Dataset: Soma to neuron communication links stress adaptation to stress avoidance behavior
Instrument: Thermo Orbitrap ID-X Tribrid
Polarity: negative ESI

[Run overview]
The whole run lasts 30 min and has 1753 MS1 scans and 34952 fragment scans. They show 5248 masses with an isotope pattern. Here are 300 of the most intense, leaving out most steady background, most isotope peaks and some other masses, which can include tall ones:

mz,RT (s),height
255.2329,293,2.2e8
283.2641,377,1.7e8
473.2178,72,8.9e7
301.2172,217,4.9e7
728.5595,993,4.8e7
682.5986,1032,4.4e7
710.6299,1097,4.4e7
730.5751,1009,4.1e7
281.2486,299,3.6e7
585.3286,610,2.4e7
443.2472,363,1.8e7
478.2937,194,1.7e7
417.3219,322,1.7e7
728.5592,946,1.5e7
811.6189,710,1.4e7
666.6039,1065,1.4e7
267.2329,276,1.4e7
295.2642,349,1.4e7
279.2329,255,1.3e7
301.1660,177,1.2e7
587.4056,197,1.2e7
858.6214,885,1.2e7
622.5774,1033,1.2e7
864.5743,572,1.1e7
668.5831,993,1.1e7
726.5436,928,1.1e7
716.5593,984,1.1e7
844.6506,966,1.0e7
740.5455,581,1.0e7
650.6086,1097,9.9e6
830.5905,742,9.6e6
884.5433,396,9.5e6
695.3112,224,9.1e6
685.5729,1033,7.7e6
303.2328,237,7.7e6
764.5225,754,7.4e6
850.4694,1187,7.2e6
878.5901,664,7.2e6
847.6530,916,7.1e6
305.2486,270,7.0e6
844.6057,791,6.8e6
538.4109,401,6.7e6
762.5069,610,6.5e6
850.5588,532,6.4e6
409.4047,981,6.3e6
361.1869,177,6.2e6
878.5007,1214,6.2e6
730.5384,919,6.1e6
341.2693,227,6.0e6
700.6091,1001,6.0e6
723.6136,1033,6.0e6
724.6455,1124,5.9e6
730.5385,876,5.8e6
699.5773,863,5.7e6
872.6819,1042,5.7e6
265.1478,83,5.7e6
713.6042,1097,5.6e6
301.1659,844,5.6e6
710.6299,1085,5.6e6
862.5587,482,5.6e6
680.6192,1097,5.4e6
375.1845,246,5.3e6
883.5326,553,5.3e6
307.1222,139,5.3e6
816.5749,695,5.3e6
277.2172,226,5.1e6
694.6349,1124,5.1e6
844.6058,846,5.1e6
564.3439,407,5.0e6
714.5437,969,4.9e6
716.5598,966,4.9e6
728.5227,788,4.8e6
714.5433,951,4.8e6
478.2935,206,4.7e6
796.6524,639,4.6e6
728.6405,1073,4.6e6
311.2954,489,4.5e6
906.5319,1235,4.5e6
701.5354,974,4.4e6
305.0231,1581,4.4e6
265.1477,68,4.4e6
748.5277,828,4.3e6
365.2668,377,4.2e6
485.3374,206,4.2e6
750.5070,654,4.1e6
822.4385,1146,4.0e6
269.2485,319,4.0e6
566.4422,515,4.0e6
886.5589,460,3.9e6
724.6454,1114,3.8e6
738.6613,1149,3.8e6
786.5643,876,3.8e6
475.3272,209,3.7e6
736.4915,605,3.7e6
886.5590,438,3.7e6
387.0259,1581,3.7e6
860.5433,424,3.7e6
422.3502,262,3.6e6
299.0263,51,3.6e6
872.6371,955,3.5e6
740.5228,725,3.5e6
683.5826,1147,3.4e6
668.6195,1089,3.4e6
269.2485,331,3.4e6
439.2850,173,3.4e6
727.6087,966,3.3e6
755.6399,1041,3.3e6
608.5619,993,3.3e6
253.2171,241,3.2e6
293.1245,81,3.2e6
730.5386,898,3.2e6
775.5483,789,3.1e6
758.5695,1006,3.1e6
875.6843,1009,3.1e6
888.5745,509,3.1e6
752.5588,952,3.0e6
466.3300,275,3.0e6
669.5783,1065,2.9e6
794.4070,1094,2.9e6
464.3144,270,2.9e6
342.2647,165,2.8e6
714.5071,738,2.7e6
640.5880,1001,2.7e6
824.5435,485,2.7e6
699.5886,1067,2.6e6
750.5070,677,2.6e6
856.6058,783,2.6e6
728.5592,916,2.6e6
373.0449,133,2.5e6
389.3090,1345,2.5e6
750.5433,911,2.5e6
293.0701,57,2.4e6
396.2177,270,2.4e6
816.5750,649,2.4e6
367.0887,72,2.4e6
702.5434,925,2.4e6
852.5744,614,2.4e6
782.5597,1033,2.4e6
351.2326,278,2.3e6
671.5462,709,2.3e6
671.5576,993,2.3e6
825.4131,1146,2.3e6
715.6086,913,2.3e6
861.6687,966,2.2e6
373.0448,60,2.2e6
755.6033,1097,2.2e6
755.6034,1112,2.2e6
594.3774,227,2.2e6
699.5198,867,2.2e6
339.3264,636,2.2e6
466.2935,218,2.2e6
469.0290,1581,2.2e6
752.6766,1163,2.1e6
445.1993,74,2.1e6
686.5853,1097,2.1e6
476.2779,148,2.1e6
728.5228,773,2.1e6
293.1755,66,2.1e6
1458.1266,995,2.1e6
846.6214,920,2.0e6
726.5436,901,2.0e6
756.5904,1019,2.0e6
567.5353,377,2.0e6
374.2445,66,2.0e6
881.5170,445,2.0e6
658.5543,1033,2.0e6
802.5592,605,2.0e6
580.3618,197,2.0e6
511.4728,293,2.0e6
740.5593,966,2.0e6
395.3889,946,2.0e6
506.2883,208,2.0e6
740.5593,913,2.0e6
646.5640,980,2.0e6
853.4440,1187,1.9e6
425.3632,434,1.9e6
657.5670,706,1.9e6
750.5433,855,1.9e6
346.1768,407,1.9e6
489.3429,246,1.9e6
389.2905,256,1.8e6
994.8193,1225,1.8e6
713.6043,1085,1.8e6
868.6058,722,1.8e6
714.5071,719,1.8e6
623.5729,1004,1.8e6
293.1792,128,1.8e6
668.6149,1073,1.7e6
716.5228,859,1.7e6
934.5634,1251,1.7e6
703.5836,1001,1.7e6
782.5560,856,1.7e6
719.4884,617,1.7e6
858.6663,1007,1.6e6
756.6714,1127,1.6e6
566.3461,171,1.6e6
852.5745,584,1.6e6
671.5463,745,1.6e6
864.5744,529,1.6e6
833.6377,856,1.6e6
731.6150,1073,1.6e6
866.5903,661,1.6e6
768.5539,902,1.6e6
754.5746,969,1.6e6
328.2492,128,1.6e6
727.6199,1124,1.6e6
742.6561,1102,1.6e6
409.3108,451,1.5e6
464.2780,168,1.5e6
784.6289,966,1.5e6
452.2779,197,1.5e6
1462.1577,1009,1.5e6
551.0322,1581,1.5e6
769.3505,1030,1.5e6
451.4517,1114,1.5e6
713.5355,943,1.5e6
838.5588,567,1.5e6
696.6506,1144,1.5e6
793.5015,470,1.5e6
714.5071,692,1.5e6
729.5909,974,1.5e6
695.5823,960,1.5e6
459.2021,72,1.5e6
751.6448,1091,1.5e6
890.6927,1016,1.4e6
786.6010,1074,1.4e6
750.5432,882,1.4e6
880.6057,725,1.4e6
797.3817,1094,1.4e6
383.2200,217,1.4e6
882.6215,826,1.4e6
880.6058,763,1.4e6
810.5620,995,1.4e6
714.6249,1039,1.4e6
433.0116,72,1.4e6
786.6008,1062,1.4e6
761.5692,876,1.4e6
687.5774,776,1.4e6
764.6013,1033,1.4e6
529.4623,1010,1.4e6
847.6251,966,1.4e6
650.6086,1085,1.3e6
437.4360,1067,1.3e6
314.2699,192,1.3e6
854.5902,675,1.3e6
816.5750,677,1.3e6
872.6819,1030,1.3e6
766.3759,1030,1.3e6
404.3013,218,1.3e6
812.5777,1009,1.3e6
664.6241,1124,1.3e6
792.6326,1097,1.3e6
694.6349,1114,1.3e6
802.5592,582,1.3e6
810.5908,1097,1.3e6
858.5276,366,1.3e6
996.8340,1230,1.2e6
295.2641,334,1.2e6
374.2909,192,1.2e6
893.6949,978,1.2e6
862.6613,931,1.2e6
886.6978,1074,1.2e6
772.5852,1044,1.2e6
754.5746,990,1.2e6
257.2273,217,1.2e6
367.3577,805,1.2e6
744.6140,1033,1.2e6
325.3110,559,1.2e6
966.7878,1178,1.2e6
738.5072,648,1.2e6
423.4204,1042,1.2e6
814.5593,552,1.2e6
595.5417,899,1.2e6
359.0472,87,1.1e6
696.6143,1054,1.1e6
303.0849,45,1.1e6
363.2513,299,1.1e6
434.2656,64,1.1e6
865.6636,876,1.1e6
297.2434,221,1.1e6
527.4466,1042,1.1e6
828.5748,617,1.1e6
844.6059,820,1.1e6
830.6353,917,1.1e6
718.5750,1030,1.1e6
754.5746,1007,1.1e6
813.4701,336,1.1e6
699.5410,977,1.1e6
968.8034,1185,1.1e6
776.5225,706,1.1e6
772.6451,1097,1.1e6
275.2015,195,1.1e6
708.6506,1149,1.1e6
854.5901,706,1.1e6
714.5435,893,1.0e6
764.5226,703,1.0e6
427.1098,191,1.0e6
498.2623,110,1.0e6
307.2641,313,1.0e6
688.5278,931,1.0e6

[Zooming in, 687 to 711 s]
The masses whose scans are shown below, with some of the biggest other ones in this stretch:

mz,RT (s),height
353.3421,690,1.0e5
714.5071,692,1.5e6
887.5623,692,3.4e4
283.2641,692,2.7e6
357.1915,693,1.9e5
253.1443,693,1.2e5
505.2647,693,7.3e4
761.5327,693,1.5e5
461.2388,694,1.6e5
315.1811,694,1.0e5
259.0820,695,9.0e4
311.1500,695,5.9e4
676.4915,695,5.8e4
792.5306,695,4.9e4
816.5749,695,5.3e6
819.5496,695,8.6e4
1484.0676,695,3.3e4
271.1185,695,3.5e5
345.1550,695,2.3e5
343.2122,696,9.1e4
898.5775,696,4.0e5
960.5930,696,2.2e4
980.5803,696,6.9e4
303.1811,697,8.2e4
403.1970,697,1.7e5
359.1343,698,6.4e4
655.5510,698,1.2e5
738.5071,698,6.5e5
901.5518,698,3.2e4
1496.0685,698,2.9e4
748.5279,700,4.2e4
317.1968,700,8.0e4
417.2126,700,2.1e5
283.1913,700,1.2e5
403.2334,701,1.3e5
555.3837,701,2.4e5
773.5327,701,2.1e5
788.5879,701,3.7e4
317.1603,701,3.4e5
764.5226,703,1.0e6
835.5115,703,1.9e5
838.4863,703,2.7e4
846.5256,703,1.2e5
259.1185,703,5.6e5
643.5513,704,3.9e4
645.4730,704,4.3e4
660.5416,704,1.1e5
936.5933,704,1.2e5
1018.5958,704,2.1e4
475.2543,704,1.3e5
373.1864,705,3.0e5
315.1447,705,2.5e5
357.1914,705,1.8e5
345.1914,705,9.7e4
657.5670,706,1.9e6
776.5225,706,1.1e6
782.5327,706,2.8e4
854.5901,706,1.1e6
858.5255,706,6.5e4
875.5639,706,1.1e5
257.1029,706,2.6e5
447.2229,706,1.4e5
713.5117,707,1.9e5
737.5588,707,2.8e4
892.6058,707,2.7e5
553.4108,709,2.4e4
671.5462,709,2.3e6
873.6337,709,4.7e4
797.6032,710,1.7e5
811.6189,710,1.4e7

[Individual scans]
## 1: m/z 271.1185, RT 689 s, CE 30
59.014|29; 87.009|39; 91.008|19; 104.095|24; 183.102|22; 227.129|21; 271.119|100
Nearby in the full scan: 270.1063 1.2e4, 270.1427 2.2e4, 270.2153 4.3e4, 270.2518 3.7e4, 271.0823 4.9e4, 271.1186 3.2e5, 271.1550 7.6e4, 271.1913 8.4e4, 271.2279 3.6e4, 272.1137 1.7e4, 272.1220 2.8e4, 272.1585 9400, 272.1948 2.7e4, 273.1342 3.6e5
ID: The ion is C13H19O6-. (p = 0.99).
Peaks: m/z 59.014 C2H3O2-; m/z 87.009 C3H3O3-; m/z 183.102 C10H15O3-; m/z 227.129 C12H19O4-; m/z 271.119 precursor

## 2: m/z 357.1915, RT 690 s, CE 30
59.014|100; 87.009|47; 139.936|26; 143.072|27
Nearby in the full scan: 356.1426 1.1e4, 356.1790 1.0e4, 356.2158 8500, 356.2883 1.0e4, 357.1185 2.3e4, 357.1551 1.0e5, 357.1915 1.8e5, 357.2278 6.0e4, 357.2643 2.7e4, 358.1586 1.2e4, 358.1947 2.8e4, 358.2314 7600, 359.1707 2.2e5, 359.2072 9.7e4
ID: The ion is C18H29O7-. (p = 0.95).
Peaks: m/z 59.014 C2H3O2-; m/z 87.009 C3H3O3-; m/z 143.072 C7H11O3-

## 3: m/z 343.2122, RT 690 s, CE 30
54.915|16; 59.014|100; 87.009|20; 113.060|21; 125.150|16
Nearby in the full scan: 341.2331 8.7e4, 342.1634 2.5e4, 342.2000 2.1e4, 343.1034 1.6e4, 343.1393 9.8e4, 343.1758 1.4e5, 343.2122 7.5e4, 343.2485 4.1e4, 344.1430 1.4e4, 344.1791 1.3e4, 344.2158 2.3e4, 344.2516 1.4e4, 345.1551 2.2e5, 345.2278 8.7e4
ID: The ion is C18H31O6-. (p = 0.96).
Peaks: m/z 59.014 C2H3O2-; m/z 87.009 C3H3O3-; m/z 113.060 C6H9O2-

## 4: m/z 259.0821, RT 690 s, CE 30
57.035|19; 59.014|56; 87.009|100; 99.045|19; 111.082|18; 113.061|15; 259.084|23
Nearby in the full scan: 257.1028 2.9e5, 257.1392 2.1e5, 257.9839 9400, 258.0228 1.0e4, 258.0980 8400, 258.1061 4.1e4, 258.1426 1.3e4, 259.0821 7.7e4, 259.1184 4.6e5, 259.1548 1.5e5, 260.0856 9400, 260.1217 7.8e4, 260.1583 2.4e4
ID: The ion is C11H15O7-. (p = 0.99).
Peaks: m/z 57.035 C3H5O-; m/z 59.014 C2H3O2-; m/z 87.009 C3H3O3-; m/z 99.045 C5H7O2-; m/z 111.082 C7H11O-; m/z 113.061 C6H9O2-; m/z 259.084 precursor

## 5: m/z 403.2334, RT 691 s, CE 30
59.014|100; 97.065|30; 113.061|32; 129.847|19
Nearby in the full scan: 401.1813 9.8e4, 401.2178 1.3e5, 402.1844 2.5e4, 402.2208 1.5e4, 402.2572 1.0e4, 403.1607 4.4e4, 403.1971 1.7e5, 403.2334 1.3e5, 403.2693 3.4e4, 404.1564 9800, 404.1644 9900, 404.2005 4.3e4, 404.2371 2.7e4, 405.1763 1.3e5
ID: The ion is C20H35O8-. (p = 0.97).
Peaks: m/z 59.014 C2H3O2-; m/z 97.065 C6H9O-; m/z 113.061 C6H9O2-

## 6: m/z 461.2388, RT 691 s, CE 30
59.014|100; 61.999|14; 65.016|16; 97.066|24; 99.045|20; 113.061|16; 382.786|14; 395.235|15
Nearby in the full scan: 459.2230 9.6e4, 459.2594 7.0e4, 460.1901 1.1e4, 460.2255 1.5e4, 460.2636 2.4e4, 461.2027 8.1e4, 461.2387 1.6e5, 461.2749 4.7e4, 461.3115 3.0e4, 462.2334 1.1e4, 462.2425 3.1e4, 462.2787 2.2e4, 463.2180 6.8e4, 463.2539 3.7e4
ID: The ion is C22H37O10-. (p = 0.96).
Peaks: m/z 59.014 C2H3O2-; m/z 97.066 C6H9O-; m/z 99.045 C5H7O2-; m/z 113.061 C6H9O2-

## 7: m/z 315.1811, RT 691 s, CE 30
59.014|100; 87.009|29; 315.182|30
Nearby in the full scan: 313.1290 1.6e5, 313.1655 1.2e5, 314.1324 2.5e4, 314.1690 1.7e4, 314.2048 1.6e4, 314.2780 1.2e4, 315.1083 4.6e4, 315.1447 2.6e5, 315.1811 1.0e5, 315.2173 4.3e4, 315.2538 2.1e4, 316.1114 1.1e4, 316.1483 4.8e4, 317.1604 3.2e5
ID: The ion is C16H27O6-. (p = 0.99).
Peaks: m/z 59.014 C2H3O2-; m/z 87.009 C3H3O3-; m/z 315.182 precursor

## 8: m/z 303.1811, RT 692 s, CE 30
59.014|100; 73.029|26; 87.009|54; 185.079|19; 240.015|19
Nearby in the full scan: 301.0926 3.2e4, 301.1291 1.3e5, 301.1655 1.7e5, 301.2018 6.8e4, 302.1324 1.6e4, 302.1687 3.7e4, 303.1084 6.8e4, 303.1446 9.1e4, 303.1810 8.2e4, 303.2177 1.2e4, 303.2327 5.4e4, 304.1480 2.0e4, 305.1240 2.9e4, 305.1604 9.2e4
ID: The ion is C15H27O6-. (p = 0.96).
Peaks: m/z 59.014 C2H3O2-; m/z 73.029 C3H5O2-; m/z 87.009 C3H3O3-

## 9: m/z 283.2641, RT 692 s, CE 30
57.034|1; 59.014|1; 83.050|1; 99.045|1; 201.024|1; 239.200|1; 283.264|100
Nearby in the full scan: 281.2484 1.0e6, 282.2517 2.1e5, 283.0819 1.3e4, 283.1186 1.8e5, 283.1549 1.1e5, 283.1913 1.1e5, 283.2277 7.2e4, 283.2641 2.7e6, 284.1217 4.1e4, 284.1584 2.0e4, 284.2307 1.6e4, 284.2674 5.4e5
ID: The ion is C18H35O2-. (p = 1.00). Class: Fatty Acyls. May be an in-source fragment.
Peaks: m/z 57.034 C3H5O-; m/z 59.014 C2H3O2-; m/z 83.050 C5H7O-; m/z 99.045 C5H7O2-; m/z 283.264 precursor

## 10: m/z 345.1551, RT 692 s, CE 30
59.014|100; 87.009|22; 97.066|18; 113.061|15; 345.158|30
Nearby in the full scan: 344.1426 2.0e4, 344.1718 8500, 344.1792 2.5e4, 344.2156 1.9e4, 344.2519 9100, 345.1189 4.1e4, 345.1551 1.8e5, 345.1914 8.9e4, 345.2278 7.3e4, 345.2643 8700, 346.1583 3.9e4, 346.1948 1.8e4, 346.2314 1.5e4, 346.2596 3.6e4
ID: The ion is C16H25O8-. (p = 0.98).
Peaks: m/z 59.014 C2H3O2-; m/z 87.009 C3H3O3-; m/z 97.066 C6H9O-; m/z 113.061 C6H9O2-; m/z 345.158 precursor

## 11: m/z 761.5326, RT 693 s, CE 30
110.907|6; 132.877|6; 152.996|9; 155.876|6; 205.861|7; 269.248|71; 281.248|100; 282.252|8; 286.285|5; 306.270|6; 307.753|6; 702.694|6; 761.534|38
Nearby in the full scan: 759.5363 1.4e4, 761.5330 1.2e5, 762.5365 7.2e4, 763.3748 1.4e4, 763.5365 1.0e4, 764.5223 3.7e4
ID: Fragments are those of a phosphatidylglycerol (or its isomer BMP). Mass fits PG 17:0_18:1, C41H79O10P, as [M-H]-. Chain lengths come from the fragments; sn-positions and double-bond positions are open.
Peaks: m/z 152.996 C3H6O5P-; m/z 269.248 C17H33O2-; m/z 281.248 C18H33O2-; m/z 761.534 precursor

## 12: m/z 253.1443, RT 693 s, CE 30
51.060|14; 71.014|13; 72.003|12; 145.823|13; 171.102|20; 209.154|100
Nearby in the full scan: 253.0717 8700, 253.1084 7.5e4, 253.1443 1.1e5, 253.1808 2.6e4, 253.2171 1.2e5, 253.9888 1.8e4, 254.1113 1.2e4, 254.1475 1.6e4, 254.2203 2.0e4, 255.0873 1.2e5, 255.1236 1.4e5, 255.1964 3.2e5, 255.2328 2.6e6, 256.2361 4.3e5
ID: The ion is C14H21O4-. (p = 0.97).
Structure candidates for C14H22O4 [M-H]-, most likely first: C=C1C(=O)OC(CCCCCCCC)C1C(=O)O, p=0.18; other, p=0.82
Peaks: m/z 71.014 C3H3O2-; m/z 171.102 C9H15O3-; m/z 209.154 C13H21O2-

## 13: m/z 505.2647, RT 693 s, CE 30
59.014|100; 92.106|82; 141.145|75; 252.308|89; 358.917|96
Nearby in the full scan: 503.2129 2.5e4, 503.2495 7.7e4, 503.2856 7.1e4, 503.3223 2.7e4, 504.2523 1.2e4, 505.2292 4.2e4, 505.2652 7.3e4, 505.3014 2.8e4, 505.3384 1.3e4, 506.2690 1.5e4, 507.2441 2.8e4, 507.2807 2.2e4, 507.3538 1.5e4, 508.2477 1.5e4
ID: Tentative composition C24H41O11-. Another ion of the same compound would help confirm this. Much of the strong signal is not assigned to this ion. The spectrum may be mixed.

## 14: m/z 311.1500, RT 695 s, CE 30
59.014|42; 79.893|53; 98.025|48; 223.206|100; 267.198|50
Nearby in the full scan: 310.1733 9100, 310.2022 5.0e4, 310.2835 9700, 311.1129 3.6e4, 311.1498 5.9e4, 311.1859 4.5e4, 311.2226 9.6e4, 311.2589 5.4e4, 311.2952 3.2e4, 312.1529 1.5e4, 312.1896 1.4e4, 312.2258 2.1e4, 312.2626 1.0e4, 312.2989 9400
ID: Tentative composition C16H23O6-. Another ion of the same compound would help confirm this. The spectrum may be mixed.

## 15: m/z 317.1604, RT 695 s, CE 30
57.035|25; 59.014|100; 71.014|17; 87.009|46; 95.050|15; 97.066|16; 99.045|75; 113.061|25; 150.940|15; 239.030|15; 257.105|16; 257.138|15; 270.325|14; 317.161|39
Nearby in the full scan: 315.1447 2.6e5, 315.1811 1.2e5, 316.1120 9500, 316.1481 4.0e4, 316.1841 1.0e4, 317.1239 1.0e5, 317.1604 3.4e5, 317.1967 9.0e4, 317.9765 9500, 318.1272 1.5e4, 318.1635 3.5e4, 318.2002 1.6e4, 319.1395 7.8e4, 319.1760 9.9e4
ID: Tentative composition C15H25O7-. (p = 0.69).
Peaks: m/z 57.035 C3H5O-; m/z 59.014 C2H3O2-; m/z 71.014 C3H3O2-; m/z 87.009 C3H3O3-; m/z 95.050 C6H7O-; m/z 97.066 C6H9O-; m/z 99.045 C5H7O2-; m/z 113.061 C6H9O2-; m/z 317.161 precursor

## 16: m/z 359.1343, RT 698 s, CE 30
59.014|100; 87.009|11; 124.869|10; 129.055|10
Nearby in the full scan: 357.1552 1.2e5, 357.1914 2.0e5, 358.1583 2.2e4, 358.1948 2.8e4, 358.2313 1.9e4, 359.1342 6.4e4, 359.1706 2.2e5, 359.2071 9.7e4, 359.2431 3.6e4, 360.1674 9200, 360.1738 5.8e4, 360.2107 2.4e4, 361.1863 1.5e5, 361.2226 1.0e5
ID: Tentative composition C16H23O9-. (p = 0.89) The spectrum may be mixed.
Peaks: m/z 59.014 C2H3O2-; m/z 87.009 C3H3O3-; m/z 129.055 C6H9O3-

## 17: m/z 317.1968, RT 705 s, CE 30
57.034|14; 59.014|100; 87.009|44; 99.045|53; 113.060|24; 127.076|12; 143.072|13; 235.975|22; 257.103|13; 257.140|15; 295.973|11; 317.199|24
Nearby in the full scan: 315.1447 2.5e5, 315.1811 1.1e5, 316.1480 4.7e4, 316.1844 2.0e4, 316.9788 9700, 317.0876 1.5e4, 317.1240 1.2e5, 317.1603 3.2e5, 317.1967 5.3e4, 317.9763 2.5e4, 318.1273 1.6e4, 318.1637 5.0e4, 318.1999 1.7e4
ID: The ion is C16H29O6-. (p = 0.98).
Peaks: m/z 57.034 C3H5O-; m/z 59.014 C2H3O2-; m/z 87.009 C3H3O3-; m/z 99.045 C5H7O2-; m/z 113.060 C6H9O2-; m/z 127.076 C7H11O2-; m/z 143.072 C7H11O3-; m/z 257.140 C13H21O5-; m/z 317.199 precursor

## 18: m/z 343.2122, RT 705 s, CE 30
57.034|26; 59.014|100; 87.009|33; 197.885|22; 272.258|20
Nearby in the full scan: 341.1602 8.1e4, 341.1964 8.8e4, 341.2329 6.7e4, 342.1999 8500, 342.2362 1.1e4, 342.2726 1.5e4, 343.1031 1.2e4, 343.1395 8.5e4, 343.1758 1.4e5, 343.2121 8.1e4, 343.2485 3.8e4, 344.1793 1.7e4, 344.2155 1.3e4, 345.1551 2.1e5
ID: The ion is C18H31O6-. (p = 0.98).
Peaks: m/z 57.034 C3H5O-; m/z 59.014 C2H3O2-; m/z 87.009 C3H3O3-

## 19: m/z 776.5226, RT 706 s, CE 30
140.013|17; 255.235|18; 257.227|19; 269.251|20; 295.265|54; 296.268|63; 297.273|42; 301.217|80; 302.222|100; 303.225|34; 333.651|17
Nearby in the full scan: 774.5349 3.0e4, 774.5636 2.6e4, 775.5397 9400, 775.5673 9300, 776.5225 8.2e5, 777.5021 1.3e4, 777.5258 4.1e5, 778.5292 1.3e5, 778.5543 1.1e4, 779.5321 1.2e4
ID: Level 3: PE 19:1_20:5 | C44H76NO8P | [M-H]-. Double-bond positions are not determined.
Peaks: m/z 140.013 C2H7NO4P-; m/z 257.227 C19H29-; m/z 301.217 C20H29O2-

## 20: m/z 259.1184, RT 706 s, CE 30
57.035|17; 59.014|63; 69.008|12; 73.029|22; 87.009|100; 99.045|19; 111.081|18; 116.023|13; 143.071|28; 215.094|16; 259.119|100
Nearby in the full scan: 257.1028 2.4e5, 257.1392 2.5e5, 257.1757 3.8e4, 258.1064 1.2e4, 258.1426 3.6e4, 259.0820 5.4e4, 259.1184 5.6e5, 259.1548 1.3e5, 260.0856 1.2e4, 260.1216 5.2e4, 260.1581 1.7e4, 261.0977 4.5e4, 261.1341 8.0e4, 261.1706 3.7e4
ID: The ion is C12H19O6-. (p = 1.00).
Peaks: m/z 57.035 C3H5O-; m/z 59.014 C2H3O2-; m/z 73.029 C3H5O2-; m/z 87.009 C3H3O3-; m/z 99.045 C5H7O2-; m/z 111.081 C7H11O-; m/z 143.071 C7H11O3-; m/z 259.119 precursor

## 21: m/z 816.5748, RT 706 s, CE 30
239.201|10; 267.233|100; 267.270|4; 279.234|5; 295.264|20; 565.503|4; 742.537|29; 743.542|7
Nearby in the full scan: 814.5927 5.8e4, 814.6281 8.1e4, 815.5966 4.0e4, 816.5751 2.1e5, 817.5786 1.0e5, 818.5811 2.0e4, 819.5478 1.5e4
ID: Level 3: PC 17:1_17:1 | C42H80NO8P | [M+CH3COO]-. Double-bond positions are not determined.
Peaks: m/z 239.201 C15H27O2-; m/z 267.233 C17H31O2-; m/z 279.234 C18H31O2-; m/z 295.264 C19H35O2-

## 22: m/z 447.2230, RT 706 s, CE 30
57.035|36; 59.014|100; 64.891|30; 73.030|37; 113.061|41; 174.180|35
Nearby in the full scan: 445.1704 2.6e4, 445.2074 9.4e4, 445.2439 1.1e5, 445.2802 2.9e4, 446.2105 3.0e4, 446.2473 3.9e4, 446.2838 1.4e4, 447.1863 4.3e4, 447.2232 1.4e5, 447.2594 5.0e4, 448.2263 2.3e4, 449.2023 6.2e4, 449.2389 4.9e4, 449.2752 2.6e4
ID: The ion is C21H35O10-. (p = 0.91).
Peaks: m/z 57.035 C3H5O-; m/z 59.014 C2H3O2-; m/z 73.030 C3H5O2-; m/z 113.061 C6H9O2-

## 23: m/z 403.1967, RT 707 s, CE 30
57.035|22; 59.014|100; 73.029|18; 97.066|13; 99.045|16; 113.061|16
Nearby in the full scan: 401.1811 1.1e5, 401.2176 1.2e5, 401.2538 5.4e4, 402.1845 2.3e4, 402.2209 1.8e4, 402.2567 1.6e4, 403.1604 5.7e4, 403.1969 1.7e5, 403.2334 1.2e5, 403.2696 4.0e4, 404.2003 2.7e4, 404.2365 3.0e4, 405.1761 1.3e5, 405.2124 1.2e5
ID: The ion is C19H31O9-. (p = 0.99).
Peaks: m/z 57.035 C3H5O-; m/z 59.014 C2H3O2-; m/z 73.029 C3H5O2-; m/z 97.066 C6H9O-; m/z 99.045 C5H7O2-; m/z 113.061 C6H9O2-

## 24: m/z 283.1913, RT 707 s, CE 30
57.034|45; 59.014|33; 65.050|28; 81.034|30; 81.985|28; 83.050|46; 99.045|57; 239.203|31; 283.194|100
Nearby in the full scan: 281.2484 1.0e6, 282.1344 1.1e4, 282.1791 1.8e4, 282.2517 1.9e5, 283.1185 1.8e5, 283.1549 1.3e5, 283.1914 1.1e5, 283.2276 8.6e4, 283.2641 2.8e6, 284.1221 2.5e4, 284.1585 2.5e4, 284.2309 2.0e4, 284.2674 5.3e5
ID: The ion is C16H27O4-. (p = 0.99).
Peaks: m/z 57.034 C3H5O-; m/z 59.014 C2H3O2-; m/z 81.034 C5H5O-; m/z 83.050 C5H7O-; m/z 99.045 C5H7O2-; m/z 283.194 precursor

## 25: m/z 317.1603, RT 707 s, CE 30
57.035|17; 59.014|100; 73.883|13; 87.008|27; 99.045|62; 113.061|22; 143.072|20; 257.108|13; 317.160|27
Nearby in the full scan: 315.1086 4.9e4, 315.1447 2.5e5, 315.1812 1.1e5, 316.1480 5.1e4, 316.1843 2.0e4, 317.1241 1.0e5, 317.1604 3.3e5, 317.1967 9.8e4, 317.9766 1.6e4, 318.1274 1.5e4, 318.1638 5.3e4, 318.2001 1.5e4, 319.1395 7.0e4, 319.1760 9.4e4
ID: The ion is C15H25O7-. (p = 0.92).
Peaks: m/z 57.035 C3H5O-; m/z 59.014 C2H3O2-; m/z 87.008 C3H3O3-; m/z 99.045 C5H7O2-; m/z 113.061 C6H9O2-; m/z 143.072 C7H11O3-; m/z 317.160 precursor

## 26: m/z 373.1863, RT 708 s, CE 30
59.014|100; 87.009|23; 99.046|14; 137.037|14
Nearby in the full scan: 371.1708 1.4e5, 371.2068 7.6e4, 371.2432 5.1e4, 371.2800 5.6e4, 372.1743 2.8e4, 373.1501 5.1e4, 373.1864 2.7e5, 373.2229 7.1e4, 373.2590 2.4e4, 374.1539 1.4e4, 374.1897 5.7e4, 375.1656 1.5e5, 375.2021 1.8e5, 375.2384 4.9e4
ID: The ion is C18H29O8-. (p = 0.93).
Peaks: m/z 59.014 C2H3O2-; m/z 87.009 C3H3O3-; m/z 99.046 C5H7O2-

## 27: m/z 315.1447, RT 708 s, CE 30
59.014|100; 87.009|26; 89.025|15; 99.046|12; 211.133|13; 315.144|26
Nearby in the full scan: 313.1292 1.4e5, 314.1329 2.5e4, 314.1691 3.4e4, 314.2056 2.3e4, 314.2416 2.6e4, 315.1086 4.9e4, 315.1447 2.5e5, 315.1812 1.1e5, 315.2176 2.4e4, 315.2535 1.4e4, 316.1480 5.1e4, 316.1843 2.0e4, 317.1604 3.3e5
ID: The ion is C15H23O7-. (p = 0.93).
Peaks: m/z 59.014 C2H3O2-; m/z 87.009 C3H3O3-; m/z 89.025 C3H5O3-; m/z 99.046 C5H7O2-; m/z 211.133 C12H19O3-; m/z 315.144 precursor

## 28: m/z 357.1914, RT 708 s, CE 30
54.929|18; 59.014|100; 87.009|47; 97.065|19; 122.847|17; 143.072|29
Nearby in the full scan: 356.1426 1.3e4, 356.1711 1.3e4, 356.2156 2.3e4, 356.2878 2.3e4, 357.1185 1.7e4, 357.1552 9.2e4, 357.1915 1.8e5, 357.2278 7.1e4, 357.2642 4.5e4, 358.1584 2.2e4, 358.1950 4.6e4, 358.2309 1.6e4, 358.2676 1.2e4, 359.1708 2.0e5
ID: The ion is C18H29O7-. (p = 0.99).
Peaks: m/z 59.014 C2H3O2-; m/z 87.009 C3H3O3-; m/z 97.065 C6H9O-; m/z 143.072 C7H11O3-

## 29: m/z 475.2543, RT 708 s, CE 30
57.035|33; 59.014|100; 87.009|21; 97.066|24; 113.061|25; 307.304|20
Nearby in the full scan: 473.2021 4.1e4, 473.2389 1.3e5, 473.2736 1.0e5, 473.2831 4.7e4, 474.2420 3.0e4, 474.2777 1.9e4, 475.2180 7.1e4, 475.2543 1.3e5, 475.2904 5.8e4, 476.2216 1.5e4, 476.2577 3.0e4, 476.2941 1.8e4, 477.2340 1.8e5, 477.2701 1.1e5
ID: The ion is C23H39O10-. (p = 0.96).
Peaks: m/z 57.035 C3H5O-; m/z 59.014 C2H3O2-; m/z 87.009 C3H3O3-; m/z 97.066 C6H9O-; m/z 113.061 C6H9O2-

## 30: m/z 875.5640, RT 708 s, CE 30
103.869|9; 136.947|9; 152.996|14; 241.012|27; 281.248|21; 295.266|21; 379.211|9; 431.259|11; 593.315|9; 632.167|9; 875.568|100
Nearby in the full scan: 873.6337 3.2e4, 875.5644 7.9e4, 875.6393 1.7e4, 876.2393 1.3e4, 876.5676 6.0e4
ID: Lipid PI 37:2 (C46H85O13P, [M-H]-); chains and positions are not fixed. (p = 0.95).
Peaks: m/z 152.996 C3H6O5P-; m/z 241.012 C6H10O8P-; m/z 281.248 C18H33O2-; m/z 431.259 C29H35O3-; m/z 875.568 precursor

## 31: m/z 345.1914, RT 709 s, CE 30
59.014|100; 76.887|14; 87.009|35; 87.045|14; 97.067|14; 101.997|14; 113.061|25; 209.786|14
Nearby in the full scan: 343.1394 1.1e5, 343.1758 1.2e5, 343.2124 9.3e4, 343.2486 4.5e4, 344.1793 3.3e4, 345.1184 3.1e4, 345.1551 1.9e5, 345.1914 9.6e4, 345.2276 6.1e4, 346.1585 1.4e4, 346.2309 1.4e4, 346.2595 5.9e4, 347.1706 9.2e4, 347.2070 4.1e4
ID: The ion is C17H29O7-. (p = 0.97).
Peaks: m/z 59.014 C2H3O2-; m/z 87.009 C3H3O3-; m/z 87.045 C4H7O2-; m/z 97.067 C6H9O-; m/z 113.061 C6H9O2-

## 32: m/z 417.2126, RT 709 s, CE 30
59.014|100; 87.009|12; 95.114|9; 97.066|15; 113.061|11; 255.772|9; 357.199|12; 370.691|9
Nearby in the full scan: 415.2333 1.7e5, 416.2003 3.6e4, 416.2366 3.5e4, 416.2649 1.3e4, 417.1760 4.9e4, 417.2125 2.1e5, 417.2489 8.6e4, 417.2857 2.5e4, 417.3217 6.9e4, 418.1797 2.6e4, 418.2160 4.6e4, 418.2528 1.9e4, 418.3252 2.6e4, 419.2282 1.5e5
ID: The ion is C20H33O9-. (p = 0.97).
Peaks: m/z 59.014 C2H3O2-; m/z 87.009 C3H3O3-; m/z 97.066 C6H9O-; m/z 113.061 C6H9O2-

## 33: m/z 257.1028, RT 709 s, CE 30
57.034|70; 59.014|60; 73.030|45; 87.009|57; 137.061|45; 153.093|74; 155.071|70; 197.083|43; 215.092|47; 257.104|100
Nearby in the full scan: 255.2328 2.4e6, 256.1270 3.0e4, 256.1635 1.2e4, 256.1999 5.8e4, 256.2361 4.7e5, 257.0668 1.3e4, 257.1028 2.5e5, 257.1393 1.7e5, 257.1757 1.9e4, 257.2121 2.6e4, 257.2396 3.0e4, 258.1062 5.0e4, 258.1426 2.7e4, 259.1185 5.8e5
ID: The ion is C12H17O6-. (p = 0.99).
Peaks: m/z 57.034 C3H5O-; m/z 59.014 C2H3O2-; m/z 73.030 C3H5O2-; m/z 87.009 C3H3O3-; m/z 137.061 C8H9O2-; m/z 153.093 C9H13O2-; m/z 155.071 C8H11O3-; m/z 215.092 C10H15O5-; m/z 257.104 precursor

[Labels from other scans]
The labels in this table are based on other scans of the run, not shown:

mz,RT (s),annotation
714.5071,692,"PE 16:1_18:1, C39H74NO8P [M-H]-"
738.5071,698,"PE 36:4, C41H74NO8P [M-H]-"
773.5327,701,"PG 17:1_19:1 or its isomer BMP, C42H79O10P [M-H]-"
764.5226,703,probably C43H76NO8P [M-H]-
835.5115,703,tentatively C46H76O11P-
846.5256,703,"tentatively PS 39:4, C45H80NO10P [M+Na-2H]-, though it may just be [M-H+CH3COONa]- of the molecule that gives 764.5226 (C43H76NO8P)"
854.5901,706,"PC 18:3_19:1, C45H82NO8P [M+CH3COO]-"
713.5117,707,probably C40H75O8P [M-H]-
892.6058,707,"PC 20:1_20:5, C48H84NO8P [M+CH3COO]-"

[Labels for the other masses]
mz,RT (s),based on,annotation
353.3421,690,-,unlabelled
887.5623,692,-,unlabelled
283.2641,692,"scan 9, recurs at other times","C18H35O2- (perhaps background, or a peak's tail)"
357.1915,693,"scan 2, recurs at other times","C18H29O7- (perhaps background, or a peak's tail)"
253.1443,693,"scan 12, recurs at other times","C14H21O4- (perhaps background, or a peak's tail)"
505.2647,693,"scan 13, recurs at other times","tentatively C24H41O11- (the spectrum may be mixed) (perhaps background, or a peak's tail)"
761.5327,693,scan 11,"PG 17:0_18:1 or its isomer BMP, C41H79O10P [M-H]-"
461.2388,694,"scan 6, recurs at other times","C22H37O10- (perhaps background, or a peak's tail)"
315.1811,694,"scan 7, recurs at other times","C16H27O6- (perhaps background, or a peak's tail)"
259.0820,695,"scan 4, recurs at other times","C11H15O7- (perhaps background, or a peak's tail)"
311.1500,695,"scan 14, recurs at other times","tentatively C16H23O6- (the spectrum may be mixed) (perhaps background, or a peak's tail)"
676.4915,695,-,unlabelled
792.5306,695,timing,probably [M+Cl]- of the molecule that gives 816.5749 (PC 17:1_17:1)
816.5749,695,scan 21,"PC 17:1_17:1, C42H80NO8P [M+CH3COO]-"
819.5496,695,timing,probably [M+NO3]- of the molecule that gives 816.5749 (PC 17:1_17:1)
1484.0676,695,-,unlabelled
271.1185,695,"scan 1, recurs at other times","C13H19O6- (perhaps background, or a peak's tail)"
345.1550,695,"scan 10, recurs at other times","C16H25O8- (perhaps background, or a peak's tail)"
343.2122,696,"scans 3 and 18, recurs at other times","C18H31O6- (perhaps background, or a peak's tail)"
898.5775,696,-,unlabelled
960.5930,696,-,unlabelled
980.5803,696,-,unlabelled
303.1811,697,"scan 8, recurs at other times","C15H27O6- (perhaps background, or a peak's tail)"
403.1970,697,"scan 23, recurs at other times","C19H31O9- (perhaps background, or a peak's tail)"
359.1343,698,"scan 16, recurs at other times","tentatively C16H23O9- (the spectrum may be mixed) (perhaps background, or a peak's tail)"
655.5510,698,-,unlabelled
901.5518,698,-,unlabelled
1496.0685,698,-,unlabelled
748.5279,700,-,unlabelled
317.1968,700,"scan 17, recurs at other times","C16H29O6- (perhaps background, or a peak's tail)"
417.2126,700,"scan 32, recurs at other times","C20H33O9- (perhaps background, or a peak's tail)"
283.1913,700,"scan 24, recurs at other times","C16H27O4- (perhaps background, or a peak's tail)"
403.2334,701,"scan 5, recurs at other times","C20H35O8- (perhaps background, or a peak's tail)"
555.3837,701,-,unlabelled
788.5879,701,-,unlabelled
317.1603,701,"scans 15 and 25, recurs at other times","tentatively C15H25O7- (perhaps background, or a peak's tail)"
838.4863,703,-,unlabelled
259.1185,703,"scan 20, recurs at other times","C12H19O6- (perhaps background, or a peak's tail)"
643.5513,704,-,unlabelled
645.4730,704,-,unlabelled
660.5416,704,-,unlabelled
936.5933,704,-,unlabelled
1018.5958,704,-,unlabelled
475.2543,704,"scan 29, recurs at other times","C23H39O10- (perhaps background, or a peak's tail)"
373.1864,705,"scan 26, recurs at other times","C18H29O8- (perhaps background, or a peak's tail)"
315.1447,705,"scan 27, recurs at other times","C15H23O7- (perhaps background, or a peak's tail)"
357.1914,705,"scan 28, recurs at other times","C18H29O7- (perhaps background, or a peak's tail)"
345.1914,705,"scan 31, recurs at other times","C17H29O7- (perhaps background, or a peak's tail)"
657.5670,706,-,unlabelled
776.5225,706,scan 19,"PE 19:1_20:5, C44H76NO8P [M-H]-"
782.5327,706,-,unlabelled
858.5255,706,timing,probably [M-H+CH3COONa]- of the molecule that gives 776.5225 (PE 19:1_20:5)
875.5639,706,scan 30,"PI 37:2, C46H85O13P [M-H]-"
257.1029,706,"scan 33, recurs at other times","C12H17O6- (perhaps background, or a peak's tail)"
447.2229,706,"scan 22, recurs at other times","C21H35O10- (perhaps background, or a peak's tail)"
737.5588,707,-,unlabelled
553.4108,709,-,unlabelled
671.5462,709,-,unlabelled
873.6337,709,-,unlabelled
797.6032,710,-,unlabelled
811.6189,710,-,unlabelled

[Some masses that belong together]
- At 695 s, 3 masses probably come from one molecule, PC 17:1_17:1 (C42H80NO8P): 816.5749 [M+CH3COO]-, 792.5306 [M+Cl]- and 819.5496 [M+NO3]-.
- At 706 s, 2 masses probably come from one molecule, PE 19:1_20:5 (C44H76NO8P): 776.5225 [M-H]- and 858.5255 [M-H+CH3COONa]-.